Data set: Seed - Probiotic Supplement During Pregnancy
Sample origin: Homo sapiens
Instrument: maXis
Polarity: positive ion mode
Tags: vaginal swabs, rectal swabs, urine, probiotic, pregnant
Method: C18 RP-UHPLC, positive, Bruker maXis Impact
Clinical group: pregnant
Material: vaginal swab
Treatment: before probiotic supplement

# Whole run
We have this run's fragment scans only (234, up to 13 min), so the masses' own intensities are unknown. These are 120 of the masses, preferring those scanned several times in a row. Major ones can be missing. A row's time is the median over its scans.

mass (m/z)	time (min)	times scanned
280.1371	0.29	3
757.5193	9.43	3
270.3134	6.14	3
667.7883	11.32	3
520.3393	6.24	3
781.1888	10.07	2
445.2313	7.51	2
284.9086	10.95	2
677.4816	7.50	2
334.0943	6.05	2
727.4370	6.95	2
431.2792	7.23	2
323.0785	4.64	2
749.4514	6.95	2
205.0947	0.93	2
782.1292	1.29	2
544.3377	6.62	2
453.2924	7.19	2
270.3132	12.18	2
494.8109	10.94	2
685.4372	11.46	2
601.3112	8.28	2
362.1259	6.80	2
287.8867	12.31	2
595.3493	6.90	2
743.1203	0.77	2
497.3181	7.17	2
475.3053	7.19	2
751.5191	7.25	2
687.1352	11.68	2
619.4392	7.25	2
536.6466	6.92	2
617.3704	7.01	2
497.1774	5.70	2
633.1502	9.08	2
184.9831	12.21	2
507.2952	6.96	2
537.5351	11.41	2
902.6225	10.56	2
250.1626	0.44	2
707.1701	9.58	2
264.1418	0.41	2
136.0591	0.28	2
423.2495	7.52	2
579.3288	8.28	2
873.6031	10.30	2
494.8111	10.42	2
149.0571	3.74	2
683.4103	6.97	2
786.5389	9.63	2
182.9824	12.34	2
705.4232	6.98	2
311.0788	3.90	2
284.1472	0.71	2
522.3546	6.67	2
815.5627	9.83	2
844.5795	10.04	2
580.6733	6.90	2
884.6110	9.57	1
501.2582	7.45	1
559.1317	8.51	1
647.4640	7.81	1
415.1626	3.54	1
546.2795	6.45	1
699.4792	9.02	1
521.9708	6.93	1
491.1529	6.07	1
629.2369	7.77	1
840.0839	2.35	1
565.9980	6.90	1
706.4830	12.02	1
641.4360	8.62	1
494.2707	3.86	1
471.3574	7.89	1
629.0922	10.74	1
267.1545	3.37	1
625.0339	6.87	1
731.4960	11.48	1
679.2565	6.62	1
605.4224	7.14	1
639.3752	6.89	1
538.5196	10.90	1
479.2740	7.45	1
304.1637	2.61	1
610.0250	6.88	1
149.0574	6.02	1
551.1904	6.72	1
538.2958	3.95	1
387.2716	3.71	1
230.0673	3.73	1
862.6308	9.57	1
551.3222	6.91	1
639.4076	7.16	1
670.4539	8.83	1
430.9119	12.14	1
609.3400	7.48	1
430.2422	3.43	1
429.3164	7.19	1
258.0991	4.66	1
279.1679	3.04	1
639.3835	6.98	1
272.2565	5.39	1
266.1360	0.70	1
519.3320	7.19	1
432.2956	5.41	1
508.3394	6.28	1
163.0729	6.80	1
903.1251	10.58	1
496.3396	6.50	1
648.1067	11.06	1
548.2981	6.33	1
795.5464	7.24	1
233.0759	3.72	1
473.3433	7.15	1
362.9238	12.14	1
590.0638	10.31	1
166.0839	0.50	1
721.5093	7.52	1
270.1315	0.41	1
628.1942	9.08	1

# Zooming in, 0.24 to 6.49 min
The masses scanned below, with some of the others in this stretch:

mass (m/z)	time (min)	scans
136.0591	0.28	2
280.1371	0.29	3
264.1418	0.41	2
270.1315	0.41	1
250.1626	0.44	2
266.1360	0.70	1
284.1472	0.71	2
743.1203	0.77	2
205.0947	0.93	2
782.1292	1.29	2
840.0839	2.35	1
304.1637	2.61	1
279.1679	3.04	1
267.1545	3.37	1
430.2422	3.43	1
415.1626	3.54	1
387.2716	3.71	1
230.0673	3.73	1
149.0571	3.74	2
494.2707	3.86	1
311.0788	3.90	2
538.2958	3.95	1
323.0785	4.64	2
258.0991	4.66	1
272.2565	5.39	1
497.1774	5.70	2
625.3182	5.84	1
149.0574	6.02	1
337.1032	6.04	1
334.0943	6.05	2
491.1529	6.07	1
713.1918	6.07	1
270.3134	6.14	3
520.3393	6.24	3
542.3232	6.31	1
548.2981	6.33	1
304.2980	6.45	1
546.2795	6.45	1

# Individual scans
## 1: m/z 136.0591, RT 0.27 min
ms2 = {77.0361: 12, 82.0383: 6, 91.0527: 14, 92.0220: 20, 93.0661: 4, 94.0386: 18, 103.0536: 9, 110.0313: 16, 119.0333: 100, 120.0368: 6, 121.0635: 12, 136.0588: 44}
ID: Precursor loses NH3 to 119.0333. By mass alone: 82.0383 C3H4N3+. Candidate ion formulas, none certain: C4H10NO4+ 0.22.

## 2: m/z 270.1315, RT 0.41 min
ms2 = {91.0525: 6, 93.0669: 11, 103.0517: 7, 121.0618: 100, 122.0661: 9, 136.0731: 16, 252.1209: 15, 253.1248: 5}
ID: Ion C11H21NNaO5+, likely [M+Na]+ of C11H21NO5; structure open. This ion alone may not settle the call. Estimated probability 0.73.
Assigned peaks: m/z 252.1209 C11H19NNaO4+ (H2O lost); m/z 136.0731 C6H11NNaO+; m/z 121.0618 C6H10NaO+

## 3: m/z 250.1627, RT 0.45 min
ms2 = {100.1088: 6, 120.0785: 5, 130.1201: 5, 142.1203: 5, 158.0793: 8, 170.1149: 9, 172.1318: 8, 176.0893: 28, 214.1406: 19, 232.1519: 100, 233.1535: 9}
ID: Precursor loses H2O to 232.1519, 2 H2O to 214.1406.

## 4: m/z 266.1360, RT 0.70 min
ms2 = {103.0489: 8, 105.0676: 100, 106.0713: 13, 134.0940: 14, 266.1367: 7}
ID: Best ion formula, uncertain: C14H20NO4+. This ion alone may not settle the call. Much of the strong signal is not assigned to this ion.

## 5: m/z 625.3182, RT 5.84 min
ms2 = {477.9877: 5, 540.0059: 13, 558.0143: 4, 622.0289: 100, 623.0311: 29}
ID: Ion formula C30H50NaO12+; adduct and structure open. This ion alone may not settle the call. Much of the strong signal is not assigned to this ion.

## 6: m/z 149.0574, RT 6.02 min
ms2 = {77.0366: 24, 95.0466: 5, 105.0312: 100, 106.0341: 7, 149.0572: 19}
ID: Best ion formula, uncertain: C7H10NaO2+. Possibly formed in the source. Estimated probability 0.81.
Assigned peaks: m/z 149.0572 precursor; m/z 105.0312 C5H6NaO+ (C2H4O lost); m/z 95.0466 C4H8NaO+ (C3H2O lost)

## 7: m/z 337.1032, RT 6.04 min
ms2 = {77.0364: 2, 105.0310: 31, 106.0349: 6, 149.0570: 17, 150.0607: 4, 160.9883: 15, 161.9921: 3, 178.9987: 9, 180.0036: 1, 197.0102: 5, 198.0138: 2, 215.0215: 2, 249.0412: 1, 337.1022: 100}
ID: [M+Na]+ of C18H18O5, probably Diethylene glycol dibenzoate, O=C(OCCOCCOC(=O)c1ccccc1)c1ccccc1. Estimated probability 0.86. Class: Benzene and substituted derivatives.
Ranked candidates for C18H18O5 [M+Na]+: Diethylene glycol dibenzoate, O=C(OCCOCCOC(=O)c1ccccc1)c1ccccc1: 86%; none of these: 14%
Assigned peaks: m/z 337.1022 precursor; m/z 149.0570 C7H10NaO2+; m/z 105.0310 C5H6NaO+

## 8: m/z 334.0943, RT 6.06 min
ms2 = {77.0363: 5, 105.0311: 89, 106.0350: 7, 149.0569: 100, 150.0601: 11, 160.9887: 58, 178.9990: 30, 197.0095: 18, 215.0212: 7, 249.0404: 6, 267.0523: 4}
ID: Candidate ion formulas, none certain: C11H21NNaO7S+ 0.14.

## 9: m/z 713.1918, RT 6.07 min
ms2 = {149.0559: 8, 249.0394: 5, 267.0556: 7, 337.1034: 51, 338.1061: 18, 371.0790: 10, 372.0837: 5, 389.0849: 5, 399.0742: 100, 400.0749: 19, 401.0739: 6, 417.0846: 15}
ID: Candidate ion formulas, none certain: C23H41N2O21S+ 0.11.

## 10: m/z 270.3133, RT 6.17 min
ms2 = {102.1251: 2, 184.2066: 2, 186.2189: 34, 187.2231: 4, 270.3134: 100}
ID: Best ion formula, uncertain: C18H40N+. A better scan would help confirm this.

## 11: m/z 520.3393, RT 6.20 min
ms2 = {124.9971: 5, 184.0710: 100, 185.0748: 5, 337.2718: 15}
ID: Ion formula C26H51NO7P+; adduct and structure open. A better scan would help confirm this.

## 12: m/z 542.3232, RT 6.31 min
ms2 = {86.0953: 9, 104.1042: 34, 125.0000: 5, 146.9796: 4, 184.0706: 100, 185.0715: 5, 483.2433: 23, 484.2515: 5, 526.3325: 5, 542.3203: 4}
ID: Ion formula C28H49NO7P+; adduct and structure open.

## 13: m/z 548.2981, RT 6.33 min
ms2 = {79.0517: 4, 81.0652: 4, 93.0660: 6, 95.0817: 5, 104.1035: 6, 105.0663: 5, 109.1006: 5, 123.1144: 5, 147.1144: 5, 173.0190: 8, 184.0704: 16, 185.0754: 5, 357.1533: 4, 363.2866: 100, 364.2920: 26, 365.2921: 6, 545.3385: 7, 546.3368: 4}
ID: Best ion formula, uncertain: C26H47NO9P+. Estimated probability 0.68.
Assigned peaks: m/z 363.2866 C23H39O3+; m/z 109.1006 C8H13+

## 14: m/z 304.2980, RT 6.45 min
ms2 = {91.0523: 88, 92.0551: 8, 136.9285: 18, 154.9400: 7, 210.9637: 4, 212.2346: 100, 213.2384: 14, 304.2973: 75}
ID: Best ion formula, uncertain: C21H38N+. A better scan would help confirm this. Much of the strong signal is not assigned to this ion.

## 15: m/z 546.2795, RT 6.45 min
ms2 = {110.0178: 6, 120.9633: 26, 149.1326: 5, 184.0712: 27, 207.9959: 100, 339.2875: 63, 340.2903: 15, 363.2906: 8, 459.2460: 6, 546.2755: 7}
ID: Ion formula C24H46NNaO9P+; adduct and structure open.

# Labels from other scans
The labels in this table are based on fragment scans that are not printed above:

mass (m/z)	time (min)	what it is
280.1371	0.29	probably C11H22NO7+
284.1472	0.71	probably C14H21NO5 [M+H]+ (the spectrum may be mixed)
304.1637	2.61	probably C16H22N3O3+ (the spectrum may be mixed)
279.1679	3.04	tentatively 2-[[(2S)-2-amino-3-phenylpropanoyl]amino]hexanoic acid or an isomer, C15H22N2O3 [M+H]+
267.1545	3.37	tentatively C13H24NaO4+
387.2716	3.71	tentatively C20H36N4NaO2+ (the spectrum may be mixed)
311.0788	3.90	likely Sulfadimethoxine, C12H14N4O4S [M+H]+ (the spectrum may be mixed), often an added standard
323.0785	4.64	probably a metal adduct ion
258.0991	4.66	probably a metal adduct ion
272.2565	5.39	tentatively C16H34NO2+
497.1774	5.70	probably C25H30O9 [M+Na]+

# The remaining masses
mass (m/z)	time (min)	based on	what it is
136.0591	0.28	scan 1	unlabelled
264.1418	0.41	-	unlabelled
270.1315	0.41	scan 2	probably C11H21NO5 [M+Na]+
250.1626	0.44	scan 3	unlabelled
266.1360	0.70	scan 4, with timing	probably [M+H-H2O]+ of the molecule that gives 284.1472 (C14H21NO5)
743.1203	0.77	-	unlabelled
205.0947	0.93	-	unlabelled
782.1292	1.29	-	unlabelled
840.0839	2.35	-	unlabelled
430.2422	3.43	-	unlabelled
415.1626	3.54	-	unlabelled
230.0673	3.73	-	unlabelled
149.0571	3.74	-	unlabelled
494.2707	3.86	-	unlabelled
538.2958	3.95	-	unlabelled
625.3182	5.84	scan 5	probably C30H50NaO12+ (the spectrum may be mixed)
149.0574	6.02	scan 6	tentatively C7H10NaO2+
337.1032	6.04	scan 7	likely Diethylene glycol dibenzoate, C18H18O5 [M+Na]+, usually a lab contaminant
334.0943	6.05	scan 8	unlabelled
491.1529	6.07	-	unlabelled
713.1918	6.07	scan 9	unlabelled
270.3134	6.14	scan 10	tentatively C18H40N+
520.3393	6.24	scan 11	probably C26H51NO7P+
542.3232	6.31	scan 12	probably C28H49NO7P+
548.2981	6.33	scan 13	tentatively C26H47NO9P+
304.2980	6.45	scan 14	tentatively C21H38N+ (the spectrum may be mixed)
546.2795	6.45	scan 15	probably C24H46NNaO9P+

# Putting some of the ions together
- At 0.71 min, 2 masses probably come from one molecule, C14H21NO5: 284.1472 [M+H]+ and 266.1360 [M+H-H2O]+.